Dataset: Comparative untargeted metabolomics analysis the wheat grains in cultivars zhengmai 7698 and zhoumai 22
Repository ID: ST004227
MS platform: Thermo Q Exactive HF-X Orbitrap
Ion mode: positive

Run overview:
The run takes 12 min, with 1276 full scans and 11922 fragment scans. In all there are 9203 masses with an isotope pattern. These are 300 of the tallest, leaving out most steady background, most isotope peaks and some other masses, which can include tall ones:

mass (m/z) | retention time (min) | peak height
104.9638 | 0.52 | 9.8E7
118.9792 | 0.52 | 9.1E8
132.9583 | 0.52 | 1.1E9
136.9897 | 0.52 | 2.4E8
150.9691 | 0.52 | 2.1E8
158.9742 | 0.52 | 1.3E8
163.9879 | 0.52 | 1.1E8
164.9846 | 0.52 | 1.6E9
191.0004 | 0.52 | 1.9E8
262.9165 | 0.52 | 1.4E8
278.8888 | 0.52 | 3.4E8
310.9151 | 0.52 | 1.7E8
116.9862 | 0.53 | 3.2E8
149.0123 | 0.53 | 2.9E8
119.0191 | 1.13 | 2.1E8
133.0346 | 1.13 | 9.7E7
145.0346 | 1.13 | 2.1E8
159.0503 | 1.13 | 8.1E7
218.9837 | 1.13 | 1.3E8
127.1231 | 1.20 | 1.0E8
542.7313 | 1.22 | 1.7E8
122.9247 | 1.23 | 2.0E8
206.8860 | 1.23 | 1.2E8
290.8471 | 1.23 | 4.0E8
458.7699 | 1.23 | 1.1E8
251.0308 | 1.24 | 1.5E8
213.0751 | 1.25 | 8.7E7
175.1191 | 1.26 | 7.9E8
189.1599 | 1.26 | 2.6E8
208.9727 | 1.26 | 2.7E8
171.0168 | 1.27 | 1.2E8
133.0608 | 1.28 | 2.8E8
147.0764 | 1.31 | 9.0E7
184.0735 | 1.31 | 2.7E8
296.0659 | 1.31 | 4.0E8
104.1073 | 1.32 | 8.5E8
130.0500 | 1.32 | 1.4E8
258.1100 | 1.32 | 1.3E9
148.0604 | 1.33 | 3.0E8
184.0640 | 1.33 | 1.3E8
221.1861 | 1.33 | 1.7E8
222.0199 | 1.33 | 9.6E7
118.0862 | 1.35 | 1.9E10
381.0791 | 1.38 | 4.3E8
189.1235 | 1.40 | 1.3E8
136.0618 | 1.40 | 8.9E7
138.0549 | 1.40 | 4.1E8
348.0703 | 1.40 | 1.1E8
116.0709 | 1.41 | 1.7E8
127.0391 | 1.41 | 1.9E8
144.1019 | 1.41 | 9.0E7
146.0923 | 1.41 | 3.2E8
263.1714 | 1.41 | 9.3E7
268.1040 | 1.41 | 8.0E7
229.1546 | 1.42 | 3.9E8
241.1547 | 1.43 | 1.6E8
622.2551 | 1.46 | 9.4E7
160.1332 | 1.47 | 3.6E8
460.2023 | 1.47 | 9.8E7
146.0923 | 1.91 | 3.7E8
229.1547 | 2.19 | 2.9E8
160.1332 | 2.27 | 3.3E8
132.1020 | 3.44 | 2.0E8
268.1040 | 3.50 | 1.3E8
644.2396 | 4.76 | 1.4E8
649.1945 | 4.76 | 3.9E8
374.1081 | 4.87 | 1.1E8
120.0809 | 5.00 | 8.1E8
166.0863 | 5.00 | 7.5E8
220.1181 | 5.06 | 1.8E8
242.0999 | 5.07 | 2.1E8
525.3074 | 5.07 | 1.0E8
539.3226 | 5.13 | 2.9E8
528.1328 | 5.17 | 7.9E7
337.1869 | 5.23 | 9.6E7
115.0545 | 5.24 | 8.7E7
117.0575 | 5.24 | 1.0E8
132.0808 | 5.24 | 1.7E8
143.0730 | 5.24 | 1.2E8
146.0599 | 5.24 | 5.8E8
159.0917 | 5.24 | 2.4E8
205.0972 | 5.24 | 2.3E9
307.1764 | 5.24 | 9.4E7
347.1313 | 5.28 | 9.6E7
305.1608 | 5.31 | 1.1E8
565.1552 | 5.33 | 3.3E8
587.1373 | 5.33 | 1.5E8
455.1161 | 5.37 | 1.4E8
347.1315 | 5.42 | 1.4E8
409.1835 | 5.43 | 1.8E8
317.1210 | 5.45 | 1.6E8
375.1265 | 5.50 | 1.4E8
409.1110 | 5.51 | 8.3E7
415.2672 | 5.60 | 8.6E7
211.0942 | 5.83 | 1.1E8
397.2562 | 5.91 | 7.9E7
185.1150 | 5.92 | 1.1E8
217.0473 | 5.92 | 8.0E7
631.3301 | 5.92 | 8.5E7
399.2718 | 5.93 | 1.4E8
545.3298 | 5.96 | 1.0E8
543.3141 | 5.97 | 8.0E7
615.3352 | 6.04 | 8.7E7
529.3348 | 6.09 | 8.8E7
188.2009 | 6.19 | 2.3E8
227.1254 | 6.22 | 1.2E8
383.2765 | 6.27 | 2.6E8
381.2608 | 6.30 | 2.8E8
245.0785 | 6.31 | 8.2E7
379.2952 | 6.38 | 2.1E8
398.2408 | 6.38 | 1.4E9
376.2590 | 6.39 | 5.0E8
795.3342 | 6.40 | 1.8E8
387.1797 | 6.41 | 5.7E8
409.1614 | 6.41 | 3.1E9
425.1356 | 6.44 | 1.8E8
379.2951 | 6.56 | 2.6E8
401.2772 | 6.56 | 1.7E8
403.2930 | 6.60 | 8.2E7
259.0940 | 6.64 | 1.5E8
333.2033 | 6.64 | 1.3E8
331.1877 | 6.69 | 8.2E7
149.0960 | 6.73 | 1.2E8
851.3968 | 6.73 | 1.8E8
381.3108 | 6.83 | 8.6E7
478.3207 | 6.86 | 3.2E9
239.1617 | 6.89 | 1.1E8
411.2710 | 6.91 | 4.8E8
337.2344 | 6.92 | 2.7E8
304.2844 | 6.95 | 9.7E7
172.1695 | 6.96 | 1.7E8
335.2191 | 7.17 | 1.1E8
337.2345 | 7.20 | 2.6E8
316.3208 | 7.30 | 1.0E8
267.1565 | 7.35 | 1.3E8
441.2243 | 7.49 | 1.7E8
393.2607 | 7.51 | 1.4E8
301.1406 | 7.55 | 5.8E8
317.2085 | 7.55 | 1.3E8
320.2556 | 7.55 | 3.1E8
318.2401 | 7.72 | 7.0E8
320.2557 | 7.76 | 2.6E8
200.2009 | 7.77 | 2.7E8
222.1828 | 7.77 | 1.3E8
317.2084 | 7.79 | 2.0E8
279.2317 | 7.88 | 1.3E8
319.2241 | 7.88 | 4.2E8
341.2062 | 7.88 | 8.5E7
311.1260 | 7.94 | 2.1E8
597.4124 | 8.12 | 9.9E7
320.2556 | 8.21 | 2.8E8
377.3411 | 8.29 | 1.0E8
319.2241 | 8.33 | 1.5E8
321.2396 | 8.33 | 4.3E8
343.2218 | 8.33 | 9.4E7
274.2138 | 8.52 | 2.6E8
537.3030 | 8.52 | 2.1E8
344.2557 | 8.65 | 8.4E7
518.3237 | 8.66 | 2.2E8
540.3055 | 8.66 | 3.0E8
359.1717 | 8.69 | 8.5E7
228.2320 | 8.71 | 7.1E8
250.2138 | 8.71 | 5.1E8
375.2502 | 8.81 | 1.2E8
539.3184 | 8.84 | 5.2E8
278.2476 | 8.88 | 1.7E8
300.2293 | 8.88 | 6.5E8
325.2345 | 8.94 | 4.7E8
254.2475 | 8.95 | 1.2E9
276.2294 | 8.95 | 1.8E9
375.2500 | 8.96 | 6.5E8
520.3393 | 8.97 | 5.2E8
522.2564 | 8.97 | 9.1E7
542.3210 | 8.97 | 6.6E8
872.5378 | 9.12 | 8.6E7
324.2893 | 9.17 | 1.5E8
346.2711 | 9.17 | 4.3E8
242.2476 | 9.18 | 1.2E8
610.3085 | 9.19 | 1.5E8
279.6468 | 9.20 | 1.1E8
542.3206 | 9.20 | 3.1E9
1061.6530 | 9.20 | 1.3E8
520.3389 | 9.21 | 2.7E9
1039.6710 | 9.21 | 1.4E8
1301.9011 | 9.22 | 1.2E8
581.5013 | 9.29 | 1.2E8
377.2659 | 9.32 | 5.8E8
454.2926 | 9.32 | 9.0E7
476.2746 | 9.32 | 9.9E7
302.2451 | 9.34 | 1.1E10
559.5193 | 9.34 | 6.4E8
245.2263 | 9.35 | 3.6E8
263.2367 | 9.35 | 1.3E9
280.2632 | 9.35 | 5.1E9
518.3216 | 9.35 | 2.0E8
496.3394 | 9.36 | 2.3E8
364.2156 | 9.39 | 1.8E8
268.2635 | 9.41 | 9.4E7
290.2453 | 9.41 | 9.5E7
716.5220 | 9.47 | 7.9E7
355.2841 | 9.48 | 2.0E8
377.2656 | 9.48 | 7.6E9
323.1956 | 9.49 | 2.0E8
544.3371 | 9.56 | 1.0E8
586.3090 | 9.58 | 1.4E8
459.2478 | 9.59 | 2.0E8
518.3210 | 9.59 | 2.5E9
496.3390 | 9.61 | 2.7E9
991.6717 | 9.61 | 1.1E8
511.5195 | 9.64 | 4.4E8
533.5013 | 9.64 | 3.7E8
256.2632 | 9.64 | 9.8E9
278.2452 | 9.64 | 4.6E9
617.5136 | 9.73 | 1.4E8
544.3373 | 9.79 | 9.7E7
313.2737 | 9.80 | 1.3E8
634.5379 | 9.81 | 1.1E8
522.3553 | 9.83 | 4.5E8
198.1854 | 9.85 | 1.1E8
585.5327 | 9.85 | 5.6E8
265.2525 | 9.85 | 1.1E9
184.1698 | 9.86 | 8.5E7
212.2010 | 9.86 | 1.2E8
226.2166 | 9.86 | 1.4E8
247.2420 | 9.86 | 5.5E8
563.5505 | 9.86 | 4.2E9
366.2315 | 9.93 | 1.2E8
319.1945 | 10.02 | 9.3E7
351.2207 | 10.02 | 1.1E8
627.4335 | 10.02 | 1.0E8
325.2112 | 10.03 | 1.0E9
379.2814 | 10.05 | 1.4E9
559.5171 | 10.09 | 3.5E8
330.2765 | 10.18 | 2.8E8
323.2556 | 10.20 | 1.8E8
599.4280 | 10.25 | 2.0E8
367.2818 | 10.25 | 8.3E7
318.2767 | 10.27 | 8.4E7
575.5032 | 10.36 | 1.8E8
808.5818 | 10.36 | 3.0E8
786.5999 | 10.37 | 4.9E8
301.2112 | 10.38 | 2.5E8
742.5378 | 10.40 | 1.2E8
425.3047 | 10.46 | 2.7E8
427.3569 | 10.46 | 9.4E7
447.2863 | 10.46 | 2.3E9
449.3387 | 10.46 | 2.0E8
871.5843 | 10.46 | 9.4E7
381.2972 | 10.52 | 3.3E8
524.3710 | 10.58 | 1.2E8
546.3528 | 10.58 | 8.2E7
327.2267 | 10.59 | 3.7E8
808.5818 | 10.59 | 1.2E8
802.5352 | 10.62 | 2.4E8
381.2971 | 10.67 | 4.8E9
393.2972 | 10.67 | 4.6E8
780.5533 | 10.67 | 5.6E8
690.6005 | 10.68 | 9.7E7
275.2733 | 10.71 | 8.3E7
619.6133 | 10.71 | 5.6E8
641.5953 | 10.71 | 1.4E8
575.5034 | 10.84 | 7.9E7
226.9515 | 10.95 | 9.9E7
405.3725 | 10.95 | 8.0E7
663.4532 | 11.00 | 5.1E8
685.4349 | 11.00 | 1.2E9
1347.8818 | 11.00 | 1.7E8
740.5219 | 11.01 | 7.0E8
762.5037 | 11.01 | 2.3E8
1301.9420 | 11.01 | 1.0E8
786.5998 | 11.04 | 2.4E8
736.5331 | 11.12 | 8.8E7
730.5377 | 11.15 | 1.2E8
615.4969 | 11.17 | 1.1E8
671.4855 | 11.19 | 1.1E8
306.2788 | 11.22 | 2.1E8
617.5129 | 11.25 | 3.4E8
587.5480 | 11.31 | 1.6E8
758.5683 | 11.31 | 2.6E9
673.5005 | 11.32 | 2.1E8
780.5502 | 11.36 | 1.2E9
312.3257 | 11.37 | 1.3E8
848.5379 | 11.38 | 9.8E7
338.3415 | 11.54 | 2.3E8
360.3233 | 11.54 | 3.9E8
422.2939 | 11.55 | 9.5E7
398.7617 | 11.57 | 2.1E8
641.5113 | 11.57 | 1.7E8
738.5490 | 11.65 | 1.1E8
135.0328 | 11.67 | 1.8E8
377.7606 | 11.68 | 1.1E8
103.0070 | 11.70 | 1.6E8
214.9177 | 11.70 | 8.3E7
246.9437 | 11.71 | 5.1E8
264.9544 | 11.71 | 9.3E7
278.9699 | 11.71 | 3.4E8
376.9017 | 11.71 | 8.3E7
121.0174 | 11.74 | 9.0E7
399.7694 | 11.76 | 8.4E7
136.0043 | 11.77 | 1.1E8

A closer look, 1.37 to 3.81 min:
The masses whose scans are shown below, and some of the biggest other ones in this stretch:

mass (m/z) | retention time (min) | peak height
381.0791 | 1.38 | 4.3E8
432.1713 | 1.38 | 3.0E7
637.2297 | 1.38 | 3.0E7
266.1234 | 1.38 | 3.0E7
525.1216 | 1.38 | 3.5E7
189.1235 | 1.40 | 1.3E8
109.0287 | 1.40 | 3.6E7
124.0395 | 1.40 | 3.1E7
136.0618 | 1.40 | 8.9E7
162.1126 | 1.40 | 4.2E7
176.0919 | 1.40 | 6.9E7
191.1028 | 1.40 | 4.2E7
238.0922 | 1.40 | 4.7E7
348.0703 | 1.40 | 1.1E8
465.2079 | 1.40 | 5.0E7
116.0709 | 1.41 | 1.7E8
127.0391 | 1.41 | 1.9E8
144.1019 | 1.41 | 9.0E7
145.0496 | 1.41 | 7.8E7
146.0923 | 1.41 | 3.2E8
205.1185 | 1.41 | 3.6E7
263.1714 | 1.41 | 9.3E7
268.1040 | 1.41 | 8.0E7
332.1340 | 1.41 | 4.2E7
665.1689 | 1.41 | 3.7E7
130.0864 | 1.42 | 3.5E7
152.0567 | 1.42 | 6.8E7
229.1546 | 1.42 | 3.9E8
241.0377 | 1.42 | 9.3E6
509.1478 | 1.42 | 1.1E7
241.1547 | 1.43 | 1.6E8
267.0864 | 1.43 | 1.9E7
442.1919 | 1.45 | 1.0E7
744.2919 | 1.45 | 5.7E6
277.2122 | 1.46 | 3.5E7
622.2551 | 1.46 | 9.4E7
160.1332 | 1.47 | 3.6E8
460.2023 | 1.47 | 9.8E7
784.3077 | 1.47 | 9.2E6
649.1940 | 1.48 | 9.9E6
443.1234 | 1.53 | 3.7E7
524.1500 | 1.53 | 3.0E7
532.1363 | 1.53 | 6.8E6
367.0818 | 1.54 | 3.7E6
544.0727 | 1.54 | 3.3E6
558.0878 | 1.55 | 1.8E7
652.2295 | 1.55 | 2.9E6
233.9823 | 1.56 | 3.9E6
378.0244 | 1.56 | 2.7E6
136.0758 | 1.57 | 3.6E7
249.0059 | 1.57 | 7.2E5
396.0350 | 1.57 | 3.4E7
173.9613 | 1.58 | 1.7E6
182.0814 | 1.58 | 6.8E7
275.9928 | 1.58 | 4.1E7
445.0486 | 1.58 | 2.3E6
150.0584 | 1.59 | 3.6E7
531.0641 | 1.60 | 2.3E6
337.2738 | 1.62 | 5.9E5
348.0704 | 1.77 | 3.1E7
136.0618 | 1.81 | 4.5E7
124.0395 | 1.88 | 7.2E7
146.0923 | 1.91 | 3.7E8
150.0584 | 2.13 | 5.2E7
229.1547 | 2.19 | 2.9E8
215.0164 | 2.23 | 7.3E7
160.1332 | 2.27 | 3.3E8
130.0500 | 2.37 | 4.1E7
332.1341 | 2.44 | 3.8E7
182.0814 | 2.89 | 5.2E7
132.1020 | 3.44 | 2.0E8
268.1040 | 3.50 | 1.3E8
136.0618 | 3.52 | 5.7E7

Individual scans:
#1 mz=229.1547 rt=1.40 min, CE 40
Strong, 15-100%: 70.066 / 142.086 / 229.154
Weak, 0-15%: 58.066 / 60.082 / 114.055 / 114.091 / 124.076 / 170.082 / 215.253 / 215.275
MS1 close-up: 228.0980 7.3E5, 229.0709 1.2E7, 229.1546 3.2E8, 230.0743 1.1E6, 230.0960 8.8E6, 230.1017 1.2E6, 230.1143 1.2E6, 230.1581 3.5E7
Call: Assigned product ions: 142.086 C7H12NO2+, 124.076 C7H10NO+, 114.055 C5H8NO2+, 70.066 C4H8N+, 60.082 C3H10N+, 58.066 C3H8N+. [M]+ of C11H21N2O3, probably Tmap, CC(C(=O)N1CCCC1C(=O)[O-])[N+](C)(C)C. Likely class: Carboxylic acids and derivatives.
Possible structures for C11H20N2O3 [M]+ (probability):
  Tmap, CC(C(=O)N1CCCC1C(=O)[O-])[N+](C)(C)C, p=70%
  other, p=30%

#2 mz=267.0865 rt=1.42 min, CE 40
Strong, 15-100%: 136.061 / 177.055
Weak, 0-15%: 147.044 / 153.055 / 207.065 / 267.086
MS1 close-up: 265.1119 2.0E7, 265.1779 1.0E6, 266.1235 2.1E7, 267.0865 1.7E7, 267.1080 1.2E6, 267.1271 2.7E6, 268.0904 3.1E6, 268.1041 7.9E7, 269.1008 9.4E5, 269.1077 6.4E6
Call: Best ion formula, uncertain: C13H15O6+. Another ion of the same compound would help confirm this. Some main peaks are unassigned, so the spectrum may be mixed.

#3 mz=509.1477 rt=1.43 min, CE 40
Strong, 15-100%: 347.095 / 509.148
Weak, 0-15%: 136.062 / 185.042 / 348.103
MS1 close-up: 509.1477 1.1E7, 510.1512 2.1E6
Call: Assigned ions: 347.095 C12H20NaO10+, 185.042 C6H10NaO5+. Likely formula C18H30O15 ([M+Na]+, ion C18H30NaO15+). Likely class: Organooxygen compounds.

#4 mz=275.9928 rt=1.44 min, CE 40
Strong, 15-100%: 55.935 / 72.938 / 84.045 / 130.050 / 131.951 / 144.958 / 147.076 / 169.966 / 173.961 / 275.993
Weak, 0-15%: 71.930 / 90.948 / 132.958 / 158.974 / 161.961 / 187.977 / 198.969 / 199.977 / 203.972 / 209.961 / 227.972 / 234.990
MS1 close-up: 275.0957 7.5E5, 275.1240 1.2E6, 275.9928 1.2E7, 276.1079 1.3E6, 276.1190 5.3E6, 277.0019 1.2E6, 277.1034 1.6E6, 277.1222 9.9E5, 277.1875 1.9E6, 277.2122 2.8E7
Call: Reads as inorganic or metal-containing ion.

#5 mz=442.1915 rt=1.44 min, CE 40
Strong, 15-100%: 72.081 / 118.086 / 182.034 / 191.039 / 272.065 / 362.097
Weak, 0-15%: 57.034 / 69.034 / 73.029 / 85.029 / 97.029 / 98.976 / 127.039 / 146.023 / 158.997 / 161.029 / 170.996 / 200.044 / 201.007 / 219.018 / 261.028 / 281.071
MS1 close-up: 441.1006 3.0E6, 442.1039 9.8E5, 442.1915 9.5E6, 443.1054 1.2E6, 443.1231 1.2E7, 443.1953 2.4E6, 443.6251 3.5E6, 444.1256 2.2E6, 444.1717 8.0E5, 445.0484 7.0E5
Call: Fragments: 127.039 C6H7O3+, 118.086 C5H12NO2+, 97.029 C5H5O2+, 85.029 C4H5O2+, 73.029 C3H5O2+, 72.081 C4H10N+. Likely formula C17H31NO12 ([M+H]+, ion C17H32NO12+).

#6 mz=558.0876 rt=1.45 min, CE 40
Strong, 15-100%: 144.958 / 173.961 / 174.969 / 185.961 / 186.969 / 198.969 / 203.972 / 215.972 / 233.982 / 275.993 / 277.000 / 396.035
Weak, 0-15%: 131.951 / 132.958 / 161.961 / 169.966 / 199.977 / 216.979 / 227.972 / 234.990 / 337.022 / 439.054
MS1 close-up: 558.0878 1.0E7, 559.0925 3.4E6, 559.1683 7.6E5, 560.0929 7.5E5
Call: Reads as inorganic or metal-containing ion.

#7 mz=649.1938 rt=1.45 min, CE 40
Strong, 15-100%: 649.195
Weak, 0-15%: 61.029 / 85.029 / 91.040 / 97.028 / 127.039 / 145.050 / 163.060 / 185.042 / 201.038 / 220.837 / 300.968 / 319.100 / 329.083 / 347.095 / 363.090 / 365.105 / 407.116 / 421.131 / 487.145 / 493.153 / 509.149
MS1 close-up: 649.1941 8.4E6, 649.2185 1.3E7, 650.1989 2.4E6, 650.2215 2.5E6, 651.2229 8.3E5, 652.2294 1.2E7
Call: Fragment formulas: 365.105 C12H22NaO11+, 347.095 C12H20NaO10+. Tentatively COc1cc(OC2OC(COC3OC(COC4OC(CO)C(O)C(O)C4O)C(O)C(O)C3O)C(O)C(O)C2O)ccc1O or a related isomer (C25H38O18, [M+Na]+). The spectrum may be mixed.

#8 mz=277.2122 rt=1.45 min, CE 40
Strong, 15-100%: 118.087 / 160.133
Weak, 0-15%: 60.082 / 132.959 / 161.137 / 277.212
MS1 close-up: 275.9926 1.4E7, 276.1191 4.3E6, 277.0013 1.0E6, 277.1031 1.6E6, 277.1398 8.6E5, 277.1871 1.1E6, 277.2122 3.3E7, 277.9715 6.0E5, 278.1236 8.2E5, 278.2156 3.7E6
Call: Tentative formulas, best first: C13H29N2O4+, score 0.88. If C13H29N2O4+: peaks explained: 160.133 C8H18NO2+, 118.087 C5H12NO2+.

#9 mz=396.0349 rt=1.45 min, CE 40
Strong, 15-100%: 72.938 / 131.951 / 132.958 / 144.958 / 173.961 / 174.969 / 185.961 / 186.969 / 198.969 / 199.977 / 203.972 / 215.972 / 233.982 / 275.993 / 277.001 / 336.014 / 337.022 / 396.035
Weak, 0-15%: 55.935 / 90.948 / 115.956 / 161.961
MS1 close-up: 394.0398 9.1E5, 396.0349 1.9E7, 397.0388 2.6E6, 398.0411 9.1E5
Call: Reads as inorganic or metal-containing ion.

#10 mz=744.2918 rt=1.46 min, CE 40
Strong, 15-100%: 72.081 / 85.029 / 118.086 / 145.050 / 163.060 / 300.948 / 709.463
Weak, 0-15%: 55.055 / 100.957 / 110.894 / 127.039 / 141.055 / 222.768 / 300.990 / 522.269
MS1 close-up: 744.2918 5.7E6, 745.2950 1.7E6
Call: Low-mass fragments fit 127.039 C6H7O3+, 118.086 C5H12NO2+, 85.029 C4H5O2+, 72.081 C4H10N+, 55.055 C4H7+.

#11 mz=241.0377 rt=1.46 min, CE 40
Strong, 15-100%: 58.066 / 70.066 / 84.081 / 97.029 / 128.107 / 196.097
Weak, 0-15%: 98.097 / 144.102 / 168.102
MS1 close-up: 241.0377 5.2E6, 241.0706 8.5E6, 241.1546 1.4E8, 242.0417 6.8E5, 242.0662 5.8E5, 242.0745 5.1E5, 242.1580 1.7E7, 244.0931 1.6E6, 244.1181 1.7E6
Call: Low-mass fragments fit 97.029 C5H5O2+, 70.066 C4H8N+. Possible markers: 70.066 (proline immonium). The spectrum may be mixed.

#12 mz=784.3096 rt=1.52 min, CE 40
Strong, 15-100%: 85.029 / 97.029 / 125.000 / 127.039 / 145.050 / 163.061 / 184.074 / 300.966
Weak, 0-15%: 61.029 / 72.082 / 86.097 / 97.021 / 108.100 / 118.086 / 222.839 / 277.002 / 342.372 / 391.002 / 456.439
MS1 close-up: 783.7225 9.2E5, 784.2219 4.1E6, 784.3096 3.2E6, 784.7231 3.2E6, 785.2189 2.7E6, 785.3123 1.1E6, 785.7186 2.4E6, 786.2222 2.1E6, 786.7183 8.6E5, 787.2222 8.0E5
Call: Low-mass fragments fit 163.061 C6H11O5+, 127.039 C6H7O3+, 97.029 C5H5O2+, 85.029 C4H5O2+, 72.082 C4H10N+. Possible markers: 163.061 (hexose oxonium). The spectrum may be mixed.

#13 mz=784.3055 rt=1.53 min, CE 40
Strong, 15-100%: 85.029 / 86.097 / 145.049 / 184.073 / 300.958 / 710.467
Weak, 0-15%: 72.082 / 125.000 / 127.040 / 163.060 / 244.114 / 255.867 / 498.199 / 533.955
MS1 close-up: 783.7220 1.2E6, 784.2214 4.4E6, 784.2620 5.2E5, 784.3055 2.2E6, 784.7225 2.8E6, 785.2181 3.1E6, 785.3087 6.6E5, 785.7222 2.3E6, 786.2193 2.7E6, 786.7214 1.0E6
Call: Low-mass fragments fit 127.040 C6H7O3+, 86.097 C5H12N+, 85.029 C4H5O2+, 72.082 C4H10N+. The spectrum may be mixed.

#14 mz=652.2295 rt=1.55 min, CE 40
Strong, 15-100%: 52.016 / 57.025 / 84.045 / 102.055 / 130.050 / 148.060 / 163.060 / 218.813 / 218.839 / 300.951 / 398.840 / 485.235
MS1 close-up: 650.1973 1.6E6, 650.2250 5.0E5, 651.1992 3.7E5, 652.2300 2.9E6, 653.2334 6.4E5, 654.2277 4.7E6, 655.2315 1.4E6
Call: Low-mass fragments fit 130.050 C5H8NO3+, 102.055 C4H8NO2+, 84.045 C4H6NO+. Possible markers: 84.045 (glutamate or glutamine fragment).

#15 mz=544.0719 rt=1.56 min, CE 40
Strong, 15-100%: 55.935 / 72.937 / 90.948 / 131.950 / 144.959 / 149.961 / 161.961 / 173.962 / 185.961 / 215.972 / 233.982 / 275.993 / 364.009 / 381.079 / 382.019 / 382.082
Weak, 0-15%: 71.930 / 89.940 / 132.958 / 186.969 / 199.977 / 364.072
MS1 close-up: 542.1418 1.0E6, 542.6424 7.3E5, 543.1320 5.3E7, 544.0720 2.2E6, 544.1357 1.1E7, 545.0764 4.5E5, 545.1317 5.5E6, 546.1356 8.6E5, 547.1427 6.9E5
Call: Reads as inorganic or metal-containing ion. The spectrum may be mixed.

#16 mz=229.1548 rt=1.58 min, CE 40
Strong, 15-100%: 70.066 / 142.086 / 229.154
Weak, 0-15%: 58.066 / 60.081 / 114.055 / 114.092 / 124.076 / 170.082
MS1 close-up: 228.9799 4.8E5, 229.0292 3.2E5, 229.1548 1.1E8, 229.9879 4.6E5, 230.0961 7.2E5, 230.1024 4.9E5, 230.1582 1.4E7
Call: Assigned product ions: 142.086 C7H12NO2+, 114.055 C5H8NO2+, 70.066 C4H8N+, 60.081 C3H10N+. [M]+ of C11H21N2O3, probably Tmap, CC(C(=O)N1CCCC1C(=O)[O-])[N+](C)(C)C. Likely class: Carboxylic acids and derivatives.
Possible structures for C11H20N2O3 [M]+ (probability):
  Tmap, CC(C(=O)N1CCCC1C(=O)[O-])[N+](C)(C)C, p=71%
  other, p=29%

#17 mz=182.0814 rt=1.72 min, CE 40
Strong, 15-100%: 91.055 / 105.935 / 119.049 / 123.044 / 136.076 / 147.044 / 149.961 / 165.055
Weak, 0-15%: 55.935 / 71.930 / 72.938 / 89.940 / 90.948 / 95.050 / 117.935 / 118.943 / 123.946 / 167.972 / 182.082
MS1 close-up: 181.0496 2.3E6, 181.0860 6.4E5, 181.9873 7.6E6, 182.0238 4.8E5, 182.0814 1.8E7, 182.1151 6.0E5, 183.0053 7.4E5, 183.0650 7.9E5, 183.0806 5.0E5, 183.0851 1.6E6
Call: Assigned product ions: 165.055 C9H9O3+, 136.076 C8H10NO+, 123.044 C7H7O2+. Likely Tyrosine, NC(Cc1ccc(O)cc1)C(=O)O or a close isomer (C9H11NO3, [M+H]+). Likely class: Carboxylic acids and derivatives.
Possible structures for C9H11NO3 [M+H]+ (probability):
  Tyrosine, NC(Cc1ccc(O)cc1)C(=O)O, p=50%
  other, p=50%

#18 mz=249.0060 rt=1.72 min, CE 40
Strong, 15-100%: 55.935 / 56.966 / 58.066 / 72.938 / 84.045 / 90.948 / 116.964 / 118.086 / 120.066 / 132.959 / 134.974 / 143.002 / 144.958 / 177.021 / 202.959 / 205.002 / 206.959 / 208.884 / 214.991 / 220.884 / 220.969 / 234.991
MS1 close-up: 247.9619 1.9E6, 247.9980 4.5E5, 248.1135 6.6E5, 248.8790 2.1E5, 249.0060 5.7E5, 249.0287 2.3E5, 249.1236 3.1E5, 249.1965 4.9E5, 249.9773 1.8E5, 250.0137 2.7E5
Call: Reads as inorganic or metal-containing ion. The spectrum may be mixed.

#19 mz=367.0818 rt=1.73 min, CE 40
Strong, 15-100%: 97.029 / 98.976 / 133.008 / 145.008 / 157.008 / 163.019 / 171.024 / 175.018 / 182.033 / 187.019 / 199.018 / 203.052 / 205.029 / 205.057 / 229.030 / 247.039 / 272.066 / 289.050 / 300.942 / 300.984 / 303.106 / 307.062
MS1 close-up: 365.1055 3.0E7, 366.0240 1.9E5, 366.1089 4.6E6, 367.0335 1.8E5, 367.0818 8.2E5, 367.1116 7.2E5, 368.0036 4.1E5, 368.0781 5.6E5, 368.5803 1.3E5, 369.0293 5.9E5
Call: Losses from the precursor: C2H4O2 to 307.062. Low-mass fragments fit 97.029 C5H5O2+. The spectrum may be mixed.

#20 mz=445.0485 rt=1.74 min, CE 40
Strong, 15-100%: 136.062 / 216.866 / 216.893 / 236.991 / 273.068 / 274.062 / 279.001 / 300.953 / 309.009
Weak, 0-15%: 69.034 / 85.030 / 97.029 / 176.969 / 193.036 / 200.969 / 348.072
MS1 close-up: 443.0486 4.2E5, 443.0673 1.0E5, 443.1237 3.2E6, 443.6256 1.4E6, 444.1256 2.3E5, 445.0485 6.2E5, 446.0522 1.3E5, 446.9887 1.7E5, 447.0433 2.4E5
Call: Low-mass fragments fit 97.029 C5H5O2+, 69.034 C4H5O+.

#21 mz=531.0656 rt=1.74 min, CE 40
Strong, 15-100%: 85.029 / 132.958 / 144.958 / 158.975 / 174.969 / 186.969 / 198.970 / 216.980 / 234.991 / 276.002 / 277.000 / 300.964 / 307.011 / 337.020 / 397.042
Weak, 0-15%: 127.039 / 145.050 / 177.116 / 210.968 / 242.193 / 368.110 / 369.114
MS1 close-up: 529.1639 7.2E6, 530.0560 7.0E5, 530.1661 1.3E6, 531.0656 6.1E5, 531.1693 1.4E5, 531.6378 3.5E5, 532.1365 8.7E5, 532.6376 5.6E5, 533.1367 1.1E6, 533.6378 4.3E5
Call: Low-mass fragments fit 127.039 C6H7O3+, 85.029 C4H5O2+.

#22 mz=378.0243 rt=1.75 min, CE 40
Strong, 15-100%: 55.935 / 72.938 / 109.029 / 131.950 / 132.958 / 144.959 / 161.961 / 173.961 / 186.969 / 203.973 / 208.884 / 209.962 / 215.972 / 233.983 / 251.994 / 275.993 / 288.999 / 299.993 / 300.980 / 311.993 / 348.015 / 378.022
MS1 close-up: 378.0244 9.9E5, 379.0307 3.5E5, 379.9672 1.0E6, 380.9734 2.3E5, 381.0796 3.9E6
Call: Reads as inorganic or metal-containing ion.

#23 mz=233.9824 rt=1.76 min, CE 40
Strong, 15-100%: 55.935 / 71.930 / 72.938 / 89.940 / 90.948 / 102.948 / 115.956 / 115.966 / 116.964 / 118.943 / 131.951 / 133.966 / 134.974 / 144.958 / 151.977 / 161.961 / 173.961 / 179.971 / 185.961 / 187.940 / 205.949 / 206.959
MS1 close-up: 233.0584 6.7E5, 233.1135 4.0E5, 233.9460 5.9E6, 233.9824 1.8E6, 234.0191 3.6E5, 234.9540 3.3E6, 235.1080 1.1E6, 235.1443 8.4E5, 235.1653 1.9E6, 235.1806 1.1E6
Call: Reads as inorganic or metal-containing ion. The spectrum may be mixed.

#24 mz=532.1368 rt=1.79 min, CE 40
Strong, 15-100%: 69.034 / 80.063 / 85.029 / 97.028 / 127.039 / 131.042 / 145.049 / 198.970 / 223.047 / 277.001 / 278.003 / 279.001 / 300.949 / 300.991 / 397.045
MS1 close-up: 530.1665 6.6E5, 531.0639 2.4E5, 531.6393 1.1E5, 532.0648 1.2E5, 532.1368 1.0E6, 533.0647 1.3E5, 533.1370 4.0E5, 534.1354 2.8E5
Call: Low-mass fragments fit 97.028 C5H5O2+, 85.029 C4H5O2+, 69.034 C4H5O+.

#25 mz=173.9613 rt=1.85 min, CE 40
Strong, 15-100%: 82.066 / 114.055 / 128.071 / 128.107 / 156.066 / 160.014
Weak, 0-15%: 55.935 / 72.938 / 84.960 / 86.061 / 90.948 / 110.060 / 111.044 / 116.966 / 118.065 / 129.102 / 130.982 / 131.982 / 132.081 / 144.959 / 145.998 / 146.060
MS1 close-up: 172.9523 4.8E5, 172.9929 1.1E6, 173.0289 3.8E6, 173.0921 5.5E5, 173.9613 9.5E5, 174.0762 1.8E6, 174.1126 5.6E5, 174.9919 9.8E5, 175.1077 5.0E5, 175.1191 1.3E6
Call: Unassigned. The spectrum may be mixed.

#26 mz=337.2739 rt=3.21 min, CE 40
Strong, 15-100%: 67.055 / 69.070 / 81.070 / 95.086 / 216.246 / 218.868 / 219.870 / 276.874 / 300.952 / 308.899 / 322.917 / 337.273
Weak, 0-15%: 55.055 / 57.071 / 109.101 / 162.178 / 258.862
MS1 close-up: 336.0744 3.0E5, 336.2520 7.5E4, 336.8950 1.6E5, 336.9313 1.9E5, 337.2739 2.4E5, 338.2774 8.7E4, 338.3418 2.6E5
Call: Composition C21H37O3+; not identified further. A better scan would help confirm this. The spectrum may be mixed.

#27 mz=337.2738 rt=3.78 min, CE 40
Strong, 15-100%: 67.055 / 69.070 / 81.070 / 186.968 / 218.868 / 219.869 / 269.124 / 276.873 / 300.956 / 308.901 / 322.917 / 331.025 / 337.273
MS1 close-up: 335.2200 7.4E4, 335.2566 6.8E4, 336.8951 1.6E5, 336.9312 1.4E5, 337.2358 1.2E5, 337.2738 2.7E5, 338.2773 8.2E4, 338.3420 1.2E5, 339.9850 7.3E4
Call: Fragments: 69.070 C5H9+, 67.055 C5H7+. Composition C21H37O3+; not identified further. Some main peaks are unassigned, so the spectrum may be mixed. The spectrum may be mixed.

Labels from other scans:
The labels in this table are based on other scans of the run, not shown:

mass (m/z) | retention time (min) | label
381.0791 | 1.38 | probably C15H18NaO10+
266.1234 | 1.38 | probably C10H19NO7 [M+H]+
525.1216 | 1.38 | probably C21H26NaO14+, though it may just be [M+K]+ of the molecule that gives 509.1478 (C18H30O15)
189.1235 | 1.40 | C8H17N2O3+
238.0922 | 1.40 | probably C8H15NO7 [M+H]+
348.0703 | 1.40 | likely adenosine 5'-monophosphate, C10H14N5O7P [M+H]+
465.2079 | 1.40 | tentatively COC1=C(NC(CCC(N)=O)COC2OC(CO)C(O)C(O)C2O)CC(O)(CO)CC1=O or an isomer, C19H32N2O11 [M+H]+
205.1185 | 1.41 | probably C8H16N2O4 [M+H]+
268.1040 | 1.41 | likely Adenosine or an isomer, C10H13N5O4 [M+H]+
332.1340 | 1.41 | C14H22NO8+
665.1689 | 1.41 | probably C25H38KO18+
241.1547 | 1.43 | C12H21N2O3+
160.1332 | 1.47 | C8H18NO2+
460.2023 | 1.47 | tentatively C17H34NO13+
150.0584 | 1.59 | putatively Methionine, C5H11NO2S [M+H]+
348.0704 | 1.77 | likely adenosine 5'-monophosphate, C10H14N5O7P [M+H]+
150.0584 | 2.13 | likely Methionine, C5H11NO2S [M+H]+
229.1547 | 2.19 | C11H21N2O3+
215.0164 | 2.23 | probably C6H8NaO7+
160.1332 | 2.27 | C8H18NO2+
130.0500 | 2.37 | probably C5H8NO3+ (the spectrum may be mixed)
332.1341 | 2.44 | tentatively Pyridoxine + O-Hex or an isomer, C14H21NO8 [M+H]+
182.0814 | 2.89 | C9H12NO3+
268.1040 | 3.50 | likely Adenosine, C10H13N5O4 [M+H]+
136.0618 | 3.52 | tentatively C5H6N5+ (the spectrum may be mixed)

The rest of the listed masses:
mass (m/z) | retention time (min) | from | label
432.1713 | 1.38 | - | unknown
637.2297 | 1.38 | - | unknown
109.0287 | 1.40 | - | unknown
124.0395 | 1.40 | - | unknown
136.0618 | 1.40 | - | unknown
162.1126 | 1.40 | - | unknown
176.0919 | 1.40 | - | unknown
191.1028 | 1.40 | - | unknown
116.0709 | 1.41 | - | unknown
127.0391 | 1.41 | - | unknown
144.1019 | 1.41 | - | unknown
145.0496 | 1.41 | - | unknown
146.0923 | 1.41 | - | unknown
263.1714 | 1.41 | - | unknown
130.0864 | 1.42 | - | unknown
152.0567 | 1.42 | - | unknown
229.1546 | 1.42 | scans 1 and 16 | likely Tmap, C11H21N2O3 [M]+
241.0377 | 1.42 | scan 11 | unknown
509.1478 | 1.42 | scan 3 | probably C18H30O15 [M+Na]+
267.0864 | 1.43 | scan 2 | tentatively C13H15O6+ (the spectrum may be mixed)
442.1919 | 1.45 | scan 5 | probably C17H31NO12 [M+H]+
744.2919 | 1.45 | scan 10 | unknown
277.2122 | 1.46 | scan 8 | unknown
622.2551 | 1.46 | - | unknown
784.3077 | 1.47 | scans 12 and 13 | unknown
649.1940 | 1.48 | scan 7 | tentatively COc1cc(OC2OC(COC3OC(COC4OC(CO)C(O)C(O)C4O)C(O)C(O)C3O)C(O)C(O)C2O)ccc1O or an isomer, C25H38O18 [M+Na]+ (the spectrum may be mixed)
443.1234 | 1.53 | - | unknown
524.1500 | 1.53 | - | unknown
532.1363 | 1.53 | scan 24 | unknown
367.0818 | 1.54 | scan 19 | unknown
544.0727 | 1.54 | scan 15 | probably an inorganic or metal-containing ion
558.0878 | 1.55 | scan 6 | probably an inorganic or metal-containing ion
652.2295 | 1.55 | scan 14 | unknown
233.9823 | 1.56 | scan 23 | probably an inorganic or metal-containing ion
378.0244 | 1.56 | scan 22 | probably an inorganic or metal-containing ion
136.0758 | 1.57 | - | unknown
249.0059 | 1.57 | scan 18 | probably an inorganic or metal-containing ion
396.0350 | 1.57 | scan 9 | probably an inorganic or metal-containing ion
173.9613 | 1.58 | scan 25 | unknown
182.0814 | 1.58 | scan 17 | likely Tyrosine or an isomer, C9H11NO3 [M+H]+
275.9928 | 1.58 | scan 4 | probably an inorganic or metal-containing ion
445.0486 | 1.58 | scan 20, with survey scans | probably an isotope peak of 443.0482
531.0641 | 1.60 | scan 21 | unknown
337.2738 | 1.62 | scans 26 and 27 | probably C21H37O3+ (the spectrum may be mixed)
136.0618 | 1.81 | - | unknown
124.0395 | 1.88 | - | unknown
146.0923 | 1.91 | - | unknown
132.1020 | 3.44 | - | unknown